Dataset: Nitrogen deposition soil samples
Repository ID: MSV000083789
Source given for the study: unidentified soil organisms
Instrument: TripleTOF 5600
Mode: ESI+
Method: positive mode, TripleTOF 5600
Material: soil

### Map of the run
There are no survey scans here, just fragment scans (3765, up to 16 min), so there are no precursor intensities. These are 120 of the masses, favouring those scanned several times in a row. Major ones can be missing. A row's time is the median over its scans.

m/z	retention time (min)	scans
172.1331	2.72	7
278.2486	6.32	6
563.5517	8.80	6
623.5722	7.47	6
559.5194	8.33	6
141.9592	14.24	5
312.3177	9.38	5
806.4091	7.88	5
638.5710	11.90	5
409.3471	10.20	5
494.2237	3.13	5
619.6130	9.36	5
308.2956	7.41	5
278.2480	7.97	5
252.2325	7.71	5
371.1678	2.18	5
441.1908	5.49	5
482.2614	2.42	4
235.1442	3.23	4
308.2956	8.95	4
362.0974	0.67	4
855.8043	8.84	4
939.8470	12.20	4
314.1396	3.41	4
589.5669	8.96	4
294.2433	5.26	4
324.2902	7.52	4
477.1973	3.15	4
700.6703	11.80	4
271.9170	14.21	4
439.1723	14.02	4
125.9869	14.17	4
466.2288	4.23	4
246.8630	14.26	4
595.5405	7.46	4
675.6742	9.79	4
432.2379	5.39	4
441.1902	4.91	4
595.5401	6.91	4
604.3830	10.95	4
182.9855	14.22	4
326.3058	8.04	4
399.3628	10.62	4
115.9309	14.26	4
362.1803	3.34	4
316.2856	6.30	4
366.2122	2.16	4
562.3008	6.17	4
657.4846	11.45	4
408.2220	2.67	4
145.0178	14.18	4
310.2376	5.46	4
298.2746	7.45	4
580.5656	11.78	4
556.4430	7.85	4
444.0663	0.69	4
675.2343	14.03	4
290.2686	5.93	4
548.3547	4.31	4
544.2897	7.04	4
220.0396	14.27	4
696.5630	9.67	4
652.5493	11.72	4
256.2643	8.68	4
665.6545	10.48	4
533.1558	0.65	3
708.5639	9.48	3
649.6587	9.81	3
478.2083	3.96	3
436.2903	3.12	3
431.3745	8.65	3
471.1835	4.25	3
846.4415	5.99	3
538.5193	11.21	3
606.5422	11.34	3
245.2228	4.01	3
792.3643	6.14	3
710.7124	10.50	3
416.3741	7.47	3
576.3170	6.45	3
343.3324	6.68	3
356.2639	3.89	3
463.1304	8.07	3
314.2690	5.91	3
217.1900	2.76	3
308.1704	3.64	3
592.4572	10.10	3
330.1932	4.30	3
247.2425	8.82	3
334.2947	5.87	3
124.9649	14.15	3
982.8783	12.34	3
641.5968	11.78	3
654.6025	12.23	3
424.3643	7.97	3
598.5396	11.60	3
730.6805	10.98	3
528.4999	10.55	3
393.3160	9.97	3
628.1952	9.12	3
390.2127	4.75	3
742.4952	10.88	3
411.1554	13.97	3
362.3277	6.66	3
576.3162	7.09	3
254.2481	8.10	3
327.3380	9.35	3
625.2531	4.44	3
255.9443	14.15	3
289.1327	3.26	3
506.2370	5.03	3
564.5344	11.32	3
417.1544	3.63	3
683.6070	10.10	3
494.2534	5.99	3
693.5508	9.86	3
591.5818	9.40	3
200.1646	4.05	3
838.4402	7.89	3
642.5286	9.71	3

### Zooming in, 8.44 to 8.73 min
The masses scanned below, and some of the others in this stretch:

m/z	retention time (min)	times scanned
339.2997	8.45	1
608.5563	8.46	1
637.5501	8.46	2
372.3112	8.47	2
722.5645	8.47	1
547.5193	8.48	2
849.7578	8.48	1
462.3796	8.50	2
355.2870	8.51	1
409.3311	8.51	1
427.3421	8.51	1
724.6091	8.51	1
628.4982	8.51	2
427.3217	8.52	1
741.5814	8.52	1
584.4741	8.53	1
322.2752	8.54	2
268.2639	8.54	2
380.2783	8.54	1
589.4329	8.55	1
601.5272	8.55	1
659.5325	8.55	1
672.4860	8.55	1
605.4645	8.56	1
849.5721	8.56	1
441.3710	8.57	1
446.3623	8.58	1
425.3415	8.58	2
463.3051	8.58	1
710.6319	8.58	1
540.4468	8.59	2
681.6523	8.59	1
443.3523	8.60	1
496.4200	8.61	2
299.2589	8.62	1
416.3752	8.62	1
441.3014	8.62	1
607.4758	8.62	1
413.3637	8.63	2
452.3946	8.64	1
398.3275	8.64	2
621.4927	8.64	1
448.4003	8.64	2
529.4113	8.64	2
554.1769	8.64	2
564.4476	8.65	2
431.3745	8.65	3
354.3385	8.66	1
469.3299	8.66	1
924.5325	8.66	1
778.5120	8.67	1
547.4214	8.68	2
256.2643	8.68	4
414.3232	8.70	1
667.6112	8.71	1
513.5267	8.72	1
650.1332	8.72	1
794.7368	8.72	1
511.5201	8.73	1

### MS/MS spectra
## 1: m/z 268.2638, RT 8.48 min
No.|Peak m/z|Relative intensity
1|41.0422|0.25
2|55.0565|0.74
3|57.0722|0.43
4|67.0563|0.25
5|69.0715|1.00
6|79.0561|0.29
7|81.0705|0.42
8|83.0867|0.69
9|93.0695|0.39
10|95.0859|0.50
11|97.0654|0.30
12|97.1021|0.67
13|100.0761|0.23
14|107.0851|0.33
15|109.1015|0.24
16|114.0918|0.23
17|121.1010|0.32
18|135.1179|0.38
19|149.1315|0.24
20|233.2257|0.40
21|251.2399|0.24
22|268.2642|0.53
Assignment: Composition C17H34NO+; not identified further. Likely class: Fatty Acyls.
Assigned peaks:
  268.2642 C17H34NO+ (precursor)
  251.2399 C17H31O+
  233.2257 C17H29+
  135.1179 C10H15+
  121.1010 C9H13+
  114.0918 C6H12NO+
  109.1015 C8H13+
  107.0851 C8H11+
  100.0761 C5H10NO+
  97.1021 C7H13+
  97.0654 C6H9O+
  95.0859 C7H11+
  93.0695 C7H9+
  83.0867 C6H11+
  81.0705 C6H9+
  69.0715 C5H9+

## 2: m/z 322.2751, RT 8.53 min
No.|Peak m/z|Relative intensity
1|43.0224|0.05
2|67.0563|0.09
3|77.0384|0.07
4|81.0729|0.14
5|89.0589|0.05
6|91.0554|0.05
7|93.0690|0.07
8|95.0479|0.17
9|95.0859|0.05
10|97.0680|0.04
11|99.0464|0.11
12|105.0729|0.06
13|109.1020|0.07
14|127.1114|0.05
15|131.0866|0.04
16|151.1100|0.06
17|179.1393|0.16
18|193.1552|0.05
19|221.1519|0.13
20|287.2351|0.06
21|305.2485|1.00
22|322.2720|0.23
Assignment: Composition C20H36NO2+; not identified further. A better scan would help confirm this.
Assigned peaks:
  322.2720 C20H36NO2+ (precursor)
  305.2485 C20H33O2+
  287.2351 C20H31O+
  221.1519 C14H21O2+
  131.0866 C10H11+
  127.1114 C8H15O+
  109.1020 C8H13+
  95.0859 C7H11+
  95.0479 C6H7O+
  93.0690 C7H9+
  91.0554 C7H7+
  77.0384 C6H5+

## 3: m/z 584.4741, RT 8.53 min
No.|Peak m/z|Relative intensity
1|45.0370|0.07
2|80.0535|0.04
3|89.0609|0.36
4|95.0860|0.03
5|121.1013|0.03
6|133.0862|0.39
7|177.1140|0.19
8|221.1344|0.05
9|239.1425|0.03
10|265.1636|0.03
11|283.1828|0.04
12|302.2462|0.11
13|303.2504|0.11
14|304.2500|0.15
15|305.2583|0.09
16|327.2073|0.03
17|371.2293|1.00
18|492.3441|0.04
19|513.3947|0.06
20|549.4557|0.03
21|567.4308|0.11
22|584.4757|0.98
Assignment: Tentatively CCCCCCCCCCCCCCOCCOCCOCCOCCOCCOCCOCCOCCO or a related isomer (C30H62O9, [M+NH4]+).
Assigned peaks:
  584.4757 C30H66NO9+ (precursor)
  371.2293 C16H35O9+
  304.2500 C16H34NO4+
  221.1344 C17H17+
  177.1140 C8H17O4+
  133.0862 C6H13O3+
  89.0609 C4H9O2+
Candidates for C30H62O9 [M+NH4]+, with the chance of each:
  CCCCCCCCCCCCCCOCCOCCOCCOCCOCCOCCOCCOCCO (0.35)
  CCCCCCCCCCCCC(C)OCCOCCOCCOCCOCCOCCOCCOCCO (in silico) (0.05)
  other (0.60)

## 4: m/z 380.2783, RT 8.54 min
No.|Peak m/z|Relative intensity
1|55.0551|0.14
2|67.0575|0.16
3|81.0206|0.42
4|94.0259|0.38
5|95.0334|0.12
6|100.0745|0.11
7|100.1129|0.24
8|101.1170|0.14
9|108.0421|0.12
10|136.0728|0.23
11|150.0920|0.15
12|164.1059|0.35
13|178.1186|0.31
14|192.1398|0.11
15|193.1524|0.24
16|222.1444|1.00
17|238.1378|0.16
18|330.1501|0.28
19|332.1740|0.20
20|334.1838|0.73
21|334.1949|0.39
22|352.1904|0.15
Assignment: Small ions: 100.1129 C6H14N+, 55.0551 C4H7+.

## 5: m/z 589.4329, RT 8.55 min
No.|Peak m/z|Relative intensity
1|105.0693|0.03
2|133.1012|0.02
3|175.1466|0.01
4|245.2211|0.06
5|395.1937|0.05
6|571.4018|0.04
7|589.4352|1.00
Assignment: Appears at about the same time as scan 3, and together they fit one molecule, C30H62O9, as [M+NH4]+ there and [M+Na]+ here. The ion is then C30H62NaO9+.

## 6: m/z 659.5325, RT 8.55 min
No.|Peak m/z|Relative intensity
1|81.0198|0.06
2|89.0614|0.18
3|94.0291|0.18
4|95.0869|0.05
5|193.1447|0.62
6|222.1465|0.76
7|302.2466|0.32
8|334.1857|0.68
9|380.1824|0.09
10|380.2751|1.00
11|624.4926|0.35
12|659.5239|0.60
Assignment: Neutral losses: H2O + NH3 to 624.4926. Small ions: 89.0614 C4H9O2+.

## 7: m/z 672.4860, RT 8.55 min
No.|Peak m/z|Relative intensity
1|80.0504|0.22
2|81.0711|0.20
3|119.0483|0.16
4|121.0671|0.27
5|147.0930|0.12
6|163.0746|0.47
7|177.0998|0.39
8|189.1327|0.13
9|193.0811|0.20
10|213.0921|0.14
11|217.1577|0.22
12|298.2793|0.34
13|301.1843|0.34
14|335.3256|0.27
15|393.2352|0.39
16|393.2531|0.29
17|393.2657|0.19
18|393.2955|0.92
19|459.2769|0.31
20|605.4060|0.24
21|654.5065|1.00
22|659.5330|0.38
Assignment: Small ions: 81.0711 C6H9+, 80.0504 C5H6N+.

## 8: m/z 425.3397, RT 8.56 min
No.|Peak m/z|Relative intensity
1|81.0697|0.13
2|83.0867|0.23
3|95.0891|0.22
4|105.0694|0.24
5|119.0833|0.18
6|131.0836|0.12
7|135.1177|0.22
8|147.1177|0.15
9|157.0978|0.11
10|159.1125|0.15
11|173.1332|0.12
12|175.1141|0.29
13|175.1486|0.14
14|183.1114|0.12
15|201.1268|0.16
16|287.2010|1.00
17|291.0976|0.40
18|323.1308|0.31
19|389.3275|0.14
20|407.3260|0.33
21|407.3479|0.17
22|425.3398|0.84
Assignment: Best ion formula, uncertain: C29H45O2+. A better scan would help confirm this.
Assigned peaks:
  425.3398 C29H45O2+ (precursor)
  287.2010 C19H27O2+
  201.1268 C14H17O+
  175.1486 C13H19+
  173.1332 C13H17+
  147.1177 C11H15+
  135.1177 C10H15+
  105.0694 C8H9+
  83.0867 C6H11+
  81.0697 C6H9+

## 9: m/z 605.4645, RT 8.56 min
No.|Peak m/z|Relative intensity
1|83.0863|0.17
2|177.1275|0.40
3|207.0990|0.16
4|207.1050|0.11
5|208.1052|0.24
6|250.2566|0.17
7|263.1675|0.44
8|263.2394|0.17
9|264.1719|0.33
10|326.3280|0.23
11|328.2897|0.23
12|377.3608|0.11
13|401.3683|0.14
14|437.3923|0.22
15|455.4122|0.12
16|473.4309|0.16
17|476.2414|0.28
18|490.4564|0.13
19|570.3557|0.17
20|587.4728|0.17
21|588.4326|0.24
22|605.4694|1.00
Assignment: Small ions: 83.0863 C6H11+.

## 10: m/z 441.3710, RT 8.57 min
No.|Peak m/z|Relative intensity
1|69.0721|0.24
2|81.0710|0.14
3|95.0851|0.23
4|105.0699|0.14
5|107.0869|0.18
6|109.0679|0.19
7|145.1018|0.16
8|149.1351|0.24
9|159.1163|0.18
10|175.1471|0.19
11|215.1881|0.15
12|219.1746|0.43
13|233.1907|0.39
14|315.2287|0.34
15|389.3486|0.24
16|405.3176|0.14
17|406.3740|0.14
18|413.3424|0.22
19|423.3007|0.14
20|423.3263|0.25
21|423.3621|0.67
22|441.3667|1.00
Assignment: Neutral losses: H2O to 423.3621, C2H4 to 413.3424. Tentative formulas, best first: C30H49O2+, score 0.70; C25H49N2O4+, score 0.21. Assuming C30H49O2+: peaks explained: 423.3621 C30H47O+, 413.3424 C28H45O2+, 233.1907 C16H25O+, 219.1746 C15H23O+, 175.1471 C13H19+, 159.1163 C12H15+, 145.1018 C11H13+, 107.0869 C8H11+, 105.0699 C8H9+, 95.0851 C7H11+, 81.0710 C6H9+.

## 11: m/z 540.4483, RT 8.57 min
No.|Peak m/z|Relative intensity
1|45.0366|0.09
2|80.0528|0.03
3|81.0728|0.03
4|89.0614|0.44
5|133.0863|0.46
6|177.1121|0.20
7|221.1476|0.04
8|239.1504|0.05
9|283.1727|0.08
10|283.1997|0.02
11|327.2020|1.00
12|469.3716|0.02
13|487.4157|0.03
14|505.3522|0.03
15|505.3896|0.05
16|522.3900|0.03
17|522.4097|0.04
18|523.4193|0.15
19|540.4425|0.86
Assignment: C28H62NO8+; most likely C28H58O8 as [M+NH4]+. No structure assigned.
Assigned peaks:
  540.4425 C28H62NO8+ (precursor)
  523.4193 C28H59O8+
  327.2020 C14H31O8+
  239.1504 C10H23O6+
Candidates for C28H58O8 [M+NH4]+, with the chance of each:
  CCCCCCCCCCCCCCOCCOCCOCCOCCOCCOCCOCCO (0.26)
  CCCCCCCCCCCCC(C)OCCOCCOCCOCCOCCOCCOCCO (in silico) (0.06)
  other (0.68)

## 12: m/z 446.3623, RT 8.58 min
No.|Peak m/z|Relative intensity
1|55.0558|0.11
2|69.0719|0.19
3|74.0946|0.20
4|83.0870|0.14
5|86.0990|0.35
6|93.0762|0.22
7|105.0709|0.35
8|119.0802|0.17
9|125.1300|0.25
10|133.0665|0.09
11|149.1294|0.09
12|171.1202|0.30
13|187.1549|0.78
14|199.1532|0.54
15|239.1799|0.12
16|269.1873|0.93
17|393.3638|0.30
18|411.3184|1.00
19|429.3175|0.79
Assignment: Best ion formula, uncertain: C28H48NO3+. Another ion of the same compound would help confirm this.

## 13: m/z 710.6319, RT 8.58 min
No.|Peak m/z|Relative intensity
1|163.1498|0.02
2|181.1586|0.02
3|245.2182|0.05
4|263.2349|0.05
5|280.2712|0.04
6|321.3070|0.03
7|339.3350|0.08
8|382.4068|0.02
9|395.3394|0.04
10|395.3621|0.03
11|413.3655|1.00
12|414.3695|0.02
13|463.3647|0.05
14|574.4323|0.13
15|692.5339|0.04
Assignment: Best ion formula, uncertain: C43H84NO6+.
Assigned peaks:
  413.3655 C25H49O4+
  263.2349 C18H31O+

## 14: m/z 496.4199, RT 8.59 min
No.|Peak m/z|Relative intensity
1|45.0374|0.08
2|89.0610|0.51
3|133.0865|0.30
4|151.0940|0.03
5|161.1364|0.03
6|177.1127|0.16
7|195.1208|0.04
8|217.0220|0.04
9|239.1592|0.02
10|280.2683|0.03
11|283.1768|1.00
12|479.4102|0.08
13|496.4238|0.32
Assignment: C26H58NO7+; most likely C26H54O7 as [M+NH4]+. No structure assigned.
Assigned peaks:
  496.4238 C26H58NO7+ (precursor)
  283.1768 C12H27O7+

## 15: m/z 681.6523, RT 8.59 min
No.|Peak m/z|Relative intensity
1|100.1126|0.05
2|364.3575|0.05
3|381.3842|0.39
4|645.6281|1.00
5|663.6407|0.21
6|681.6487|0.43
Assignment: C42H85N2O4+; most likely C42H84N2O4 as [M+H]+. No structure assigned. Likely class: Fatty Acyls.
Assigned peaks:
  681.6487 C42H85N2O4+ (precursor)
  663.6407 C42H83N2O3+
  645.6281 C42H81N2O2+
  381.3842 C24H49N2O+
  364.3575 C24H46NO+
  100.1126 C6H14N+
Candidates for C42H84N2O4 [M+H]+, with the chance of each:
  CCCCCCC(O)CCCCCCCCCCC(=O)NCCCCCCNC(=O)CCCCCCCCCCC(O)CCCCCC (0.46)
  CCCCCCCCC(O)CCCCCCCCC(=O)NCCCCCCNC(=O)CCCCCCCCC(O)CCCCCCCC (0.05)
  other (0.49)

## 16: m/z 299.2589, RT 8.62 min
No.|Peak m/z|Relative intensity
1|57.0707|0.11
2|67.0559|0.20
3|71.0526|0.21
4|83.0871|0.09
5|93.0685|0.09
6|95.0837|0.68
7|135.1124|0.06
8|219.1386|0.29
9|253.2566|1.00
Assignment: Best ion formula, uncertain: C18H35O3+.

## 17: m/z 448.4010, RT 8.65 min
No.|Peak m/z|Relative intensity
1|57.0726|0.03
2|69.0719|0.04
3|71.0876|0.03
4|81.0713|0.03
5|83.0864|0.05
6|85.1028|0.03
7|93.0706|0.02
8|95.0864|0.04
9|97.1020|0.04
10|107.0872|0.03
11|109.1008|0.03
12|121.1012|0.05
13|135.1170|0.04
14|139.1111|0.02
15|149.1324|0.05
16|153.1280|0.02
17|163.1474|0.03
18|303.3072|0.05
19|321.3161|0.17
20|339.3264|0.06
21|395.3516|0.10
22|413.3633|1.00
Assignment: A weak lead: MG 22:0;O, C25H50O5, [M+NH4]+.
Assigned peaks:
  413.3633 C25H49O4+
  395.3516 C25H47O3+
  339.3264 C22H43O2+
  321.3161 C22H41O+
  303.3072 C22H39+
  149.1324 C11H17+
  135.1170 C10H15+
  121.1012 C9H13+
  97.1020 C7H13+
  83.0864 C6H11+

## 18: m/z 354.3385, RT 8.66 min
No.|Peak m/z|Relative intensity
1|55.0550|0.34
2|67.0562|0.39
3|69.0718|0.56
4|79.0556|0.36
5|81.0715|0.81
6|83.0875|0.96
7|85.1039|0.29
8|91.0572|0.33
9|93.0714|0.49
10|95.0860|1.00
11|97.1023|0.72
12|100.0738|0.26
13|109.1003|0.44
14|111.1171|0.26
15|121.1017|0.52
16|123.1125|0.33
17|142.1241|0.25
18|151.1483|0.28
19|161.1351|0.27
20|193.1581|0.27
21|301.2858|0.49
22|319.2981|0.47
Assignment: Composition C22H44NO2+; not identified further.
Assigned peaks:
  319.2981 C22H39O+
  193.1581 C13H21O+
  151.1483 C11H19+
  142.1241 C8H16NO+
  121.1017 C9H13+
  111.1171 C8H15+
  109.1003 C8H13+
  97.1023 C7H13+
  95.0860 C7H11+
  93.0714 C7H9+
  81.0715 C6H9+
  79.0556 C6H7+
  55.0550 C4H7+

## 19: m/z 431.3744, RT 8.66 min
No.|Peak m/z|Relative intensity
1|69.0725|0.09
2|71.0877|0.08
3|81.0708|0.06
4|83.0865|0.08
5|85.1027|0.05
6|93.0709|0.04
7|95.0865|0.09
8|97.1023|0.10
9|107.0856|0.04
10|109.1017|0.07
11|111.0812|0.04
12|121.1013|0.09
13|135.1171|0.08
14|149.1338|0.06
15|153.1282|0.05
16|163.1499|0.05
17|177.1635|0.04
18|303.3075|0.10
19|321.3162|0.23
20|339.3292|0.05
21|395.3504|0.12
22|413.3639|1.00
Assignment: Appears at about the same time as scan 17, and together they fit one molecule, C25H50O5, as [M+NH4]+ there and [M+H]+ here. So this ion is probably C25H51O5+.
Assigned peaks:
  413.3639 C25H49O4+
  395.3504 C25H47O3+
  339.3292 C22H43O2+
  321.3162 C22H41O+
  303.3075 C22H39+
  163.1499 C12H19+
  153.1282 C10H17O+
  149.1338 C11H17+
  135.1171 C10H15+
  121.1013 C9H13+
  111.0812 C7H11O+
  109.1017 C8H13+
  97.1023 C7H13+
  95.0865 C7H11+
  93.0709 C7H9+
  85.1027 C6H13+
  83.0865 C6H11+
  81.0708 C6H9+

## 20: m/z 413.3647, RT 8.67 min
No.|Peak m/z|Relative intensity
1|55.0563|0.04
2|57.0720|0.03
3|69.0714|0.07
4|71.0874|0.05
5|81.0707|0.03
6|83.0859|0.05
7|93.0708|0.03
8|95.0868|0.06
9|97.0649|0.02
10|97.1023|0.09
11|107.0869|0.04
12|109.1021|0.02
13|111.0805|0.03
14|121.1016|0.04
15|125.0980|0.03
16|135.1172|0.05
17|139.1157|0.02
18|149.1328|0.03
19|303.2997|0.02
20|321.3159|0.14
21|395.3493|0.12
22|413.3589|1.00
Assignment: Elutes with scan 17, and together they fit one molecule, C25H50O5, as [M+NH4]+ there and [M+H-H2O]+ here. That would make the ion C25H49O4+.
Assigned peaks:
  413.3589 C25H49O4+ (precursor)
  395.3493 C25H47O3+
  321.3159 C22H41O+
  149.1328 C11H17+
  135.1172 C10H15+
  121.1016 C9H13+
  111.0805 C7H11O+
  109.1021 C8H13+
  107.0869 C8H11+
  97.1023 C7H13+
  97.0649 C6H9O+
  95.0868 C7H11+
  93.0708 C7H9+
  83.0859 C6H11+
  81.0707 C6H9+
  69.0714 C5H9+

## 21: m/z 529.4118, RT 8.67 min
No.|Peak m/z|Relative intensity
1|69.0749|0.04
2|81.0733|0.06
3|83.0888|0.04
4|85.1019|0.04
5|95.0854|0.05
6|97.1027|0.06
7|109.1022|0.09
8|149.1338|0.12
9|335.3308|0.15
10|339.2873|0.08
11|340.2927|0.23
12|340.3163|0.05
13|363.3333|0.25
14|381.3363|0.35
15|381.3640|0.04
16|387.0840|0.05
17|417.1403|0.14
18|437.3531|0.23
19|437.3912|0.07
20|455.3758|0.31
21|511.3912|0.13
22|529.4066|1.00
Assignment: Best ion formula, uncertain: C30H57O7+. A better scan would help confirm this.

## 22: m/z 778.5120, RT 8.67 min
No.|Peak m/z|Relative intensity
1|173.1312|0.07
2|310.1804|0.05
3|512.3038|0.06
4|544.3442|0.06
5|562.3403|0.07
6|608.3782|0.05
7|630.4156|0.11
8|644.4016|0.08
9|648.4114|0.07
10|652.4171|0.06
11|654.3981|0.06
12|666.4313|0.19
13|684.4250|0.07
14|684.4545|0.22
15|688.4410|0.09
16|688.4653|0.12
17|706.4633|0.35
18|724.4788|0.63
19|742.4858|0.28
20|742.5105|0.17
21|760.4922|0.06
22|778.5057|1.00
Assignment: Neutral losses: 2 H2O to 742.4858, 3 H2O to 724.4788.

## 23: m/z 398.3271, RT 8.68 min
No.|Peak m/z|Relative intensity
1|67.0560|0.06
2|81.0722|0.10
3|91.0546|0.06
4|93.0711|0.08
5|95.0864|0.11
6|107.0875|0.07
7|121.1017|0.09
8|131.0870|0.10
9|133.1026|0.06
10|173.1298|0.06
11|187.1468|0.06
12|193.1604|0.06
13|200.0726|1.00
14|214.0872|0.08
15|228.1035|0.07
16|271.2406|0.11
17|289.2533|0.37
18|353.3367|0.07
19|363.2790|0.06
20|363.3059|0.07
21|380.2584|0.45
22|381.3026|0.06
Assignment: Best ion formula, uncertain: C23H44NO4+.

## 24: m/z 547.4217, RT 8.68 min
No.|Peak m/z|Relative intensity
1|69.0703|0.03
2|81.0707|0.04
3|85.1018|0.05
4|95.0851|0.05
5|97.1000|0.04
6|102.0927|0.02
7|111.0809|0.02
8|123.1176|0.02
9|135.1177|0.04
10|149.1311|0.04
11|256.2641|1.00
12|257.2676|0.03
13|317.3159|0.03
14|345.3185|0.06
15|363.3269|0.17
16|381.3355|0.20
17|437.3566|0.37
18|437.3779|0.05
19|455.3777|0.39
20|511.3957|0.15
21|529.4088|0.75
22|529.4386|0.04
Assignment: Composition C30H59O8+; not identified further. Much of the strong signal is not assigned to this ion.

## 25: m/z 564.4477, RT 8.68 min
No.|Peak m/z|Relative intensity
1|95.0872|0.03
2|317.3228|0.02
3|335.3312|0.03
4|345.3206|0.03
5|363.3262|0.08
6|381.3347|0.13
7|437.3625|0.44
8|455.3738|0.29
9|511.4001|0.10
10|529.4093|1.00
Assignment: C30H62NO8+; most likely C30H58O8 as [M+NH4]+. No structure assigned. Likely class: Glycerolipids.
Assigned peaks:
  529.4093 C30H57O7+
  511.4001 C30H55O6+
  455.3738 C27H51O5+
  437.3625 C27H49O4+
Candidates for C30H58O8 [M+NH4]+, with the chance of each:
  bis(2,3-dihydroxypropyl) tetracosanedioate, O=C(CCCCCCCCCCCCCCCCCCCCCCC(=O)OCC(O)CO)OCC(O)CO (0.49)
  O=C(CCCCCCCCCCCCCCCCCCCCCCC(=O)OC(CO)CO)OC(CO)CO (in silico) (0.03)
  other (0.48)

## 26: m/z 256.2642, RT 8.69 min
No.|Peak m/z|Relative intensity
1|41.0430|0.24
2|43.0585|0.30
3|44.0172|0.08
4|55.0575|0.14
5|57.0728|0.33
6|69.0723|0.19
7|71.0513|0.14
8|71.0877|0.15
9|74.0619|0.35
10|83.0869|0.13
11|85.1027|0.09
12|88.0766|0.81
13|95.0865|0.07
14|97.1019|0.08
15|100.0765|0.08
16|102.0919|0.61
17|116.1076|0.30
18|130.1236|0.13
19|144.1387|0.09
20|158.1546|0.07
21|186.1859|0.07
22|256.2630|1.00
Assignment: Composition C16H34NO+; not identified further. Likely class: Fatty Acyls. Possibly formed in the source.
Assigned peaks:
  256.2630 C16H34NO+ (precursor)
  186.1859 C11H24NO+
  158.1546 C9H20NO+
  144.1387 C8H18NO+
  130.1236 C7H16NO+
  116.1076 C6H14NO+
  102.0919 C5H12NO+
  100.0765 C5H10NO+
  97.1019 C7H13+
  95.0865 C7H11+
  88.0766 C4H10NO+
  85.1027 C6H13+
  83.0869 C6H11+

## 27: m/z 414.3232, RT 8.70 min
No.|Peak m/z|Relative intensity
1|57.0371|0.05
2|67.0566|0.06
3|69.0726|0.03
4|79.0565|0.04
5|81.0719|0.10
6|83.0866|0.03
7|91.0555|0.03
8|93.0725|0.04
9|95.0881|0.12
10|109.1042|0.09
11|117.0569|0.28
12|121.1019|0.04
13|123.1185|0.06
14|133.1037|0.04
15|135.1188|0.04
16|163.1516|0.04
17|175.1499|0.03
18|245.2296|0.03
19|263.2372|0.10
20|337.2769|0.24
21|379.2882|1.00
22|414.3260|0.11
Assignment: Composition C23H44NO5+; not identified further. Likely class: Glycerolipids.
Assigned peaks:
  414.3260 C23H44NO5+ (precursor)
  379.2882 C23H39O4+
  337.2769 C21H37O3+
  263.2372 C18H31O+
  123.1185 C9H15+
  121.1019 C9H13+

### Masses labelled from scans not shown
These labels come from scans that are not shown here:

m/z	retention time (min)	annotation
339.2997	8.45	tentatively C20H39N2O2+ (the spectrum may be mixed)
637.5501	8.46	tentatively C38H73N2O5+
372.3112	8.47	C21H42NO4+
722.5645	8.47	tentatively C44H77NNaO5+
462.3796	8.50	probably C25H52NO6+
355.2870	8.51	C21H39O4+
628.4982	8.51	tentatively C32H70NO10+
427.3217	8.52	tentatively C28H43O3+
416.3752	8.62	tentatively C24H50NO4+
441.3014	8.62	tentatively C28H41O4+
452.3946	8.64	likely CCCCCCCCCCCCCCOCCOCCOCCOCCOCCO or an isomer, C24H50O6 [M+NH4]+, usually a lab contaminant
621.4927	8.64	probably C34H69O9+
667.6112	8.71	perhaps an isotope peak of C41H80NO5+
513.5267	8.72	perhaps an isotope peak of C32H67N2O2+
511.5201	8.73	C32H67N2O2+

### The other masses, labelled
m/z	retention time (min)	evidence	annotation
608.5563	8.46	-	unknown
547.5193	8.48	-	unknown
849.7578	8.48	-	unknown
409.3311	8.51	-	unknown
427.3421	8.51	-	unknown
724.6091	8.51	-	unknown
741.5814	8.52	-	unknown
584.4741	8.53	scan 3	tentatively CCCCCCCCCCCCCCOCCOCCOCCOCCOCCOCCOCCOCCO or an isomer, C30H62O9 [M+NH4]+, usually a lab contaminant
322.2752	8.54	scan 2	probably C20H36NO2+
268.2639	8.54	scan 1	C17H34NO+
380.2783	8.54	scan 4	unknown
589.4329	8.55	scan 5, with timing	probably [M+Na]+ of the molecule that gives 584.4741 (tentatively CCCCCCCCCCCCCCOCCOCCOCCOCCOCCOCCOCCOCCO or an isomer), usually a lab contaminant
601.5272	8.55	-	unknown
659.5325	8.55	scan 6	unknown
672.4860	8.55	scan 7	unknown
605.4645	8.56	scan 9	unknown
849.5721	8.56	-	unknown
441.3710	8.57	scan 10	unknown
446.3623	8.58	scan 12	tentatively C28H48NO3+
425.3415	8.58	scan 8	tentatively C29H45O2+
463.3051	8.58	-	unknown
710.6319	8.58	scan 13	tentatively C43H84NO6+
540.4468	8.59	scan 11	probably C28H58O8 [M+NH4]+
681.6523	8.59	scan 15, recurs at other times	probably C42H84N2O4 [M+H]+ (perhaps background, or a peak's tail)
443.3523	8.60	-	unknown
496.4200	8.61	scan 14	probably C26H54O7 [M+NH4]+
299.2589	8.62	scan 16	tentatively C18H35O3+
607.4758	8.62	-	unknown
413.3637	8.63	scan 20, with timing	probably [M+H-H2O]+ of the molecule that gives 448.4003 (tentatively MG 22:0;O)
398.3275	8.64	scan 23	tentatively C23H44NO4+
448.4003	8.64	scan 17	tentatively MG 22:0;O, C25H50O5 [M+NH4]+
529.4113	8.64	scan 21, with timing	probably [M+H-H2O]+ of the molecule that gives 564.4476 (C30H58O8)
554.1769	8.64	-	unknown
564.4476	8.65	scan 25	probably C30H58O8 [M+NH4]+
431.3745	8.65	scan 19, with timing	probably [M+H]+ of the molecule that gives 448.4003 (tentatively MG 22:0;O)
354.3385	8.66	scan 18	C22H44NO2+
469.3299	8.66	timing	probably [M+K]+ of the molecule that gives 448.4003 (tentatively MG 22:0;O)
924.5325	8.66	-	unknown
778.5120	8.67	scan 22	unknown
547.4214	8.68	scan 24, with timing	probably [M+H]+ of the molecule that gives 564.4476 (C30H58O8)
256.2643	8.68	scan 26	C16H34NO+
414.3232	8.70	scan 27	C23H44NO5+
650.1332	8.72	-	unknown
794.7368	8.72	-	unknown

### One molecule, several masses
- At 8.53 min, 2 masses probably come from one molecule, tentatively CCCCCCCCCCCCCCOCCOCCOCCOCCOCCOCCOCCOCCO or an isomer (C30H62O9), usually a lab contaminant: 584.4741 [M+NH4]+ and 589.4329 [M+Na]+.
- At 8.64 min, 4 masses probably come from one molecule, tentatively MG 22:0;O (C25H50O5): 448.4003 [M+NH4]+, 431.3745 [M+H]+, 469.3299 [M+K]+ and 413.3637 [M+H-H2O]+.
- At 8.65 min, 3 masses probably come from one molecule, C30H58O8: 564.4476 [M+NH4]+, 547.4214 [M+H]+ and 529.4113 [M+H-H2O]+.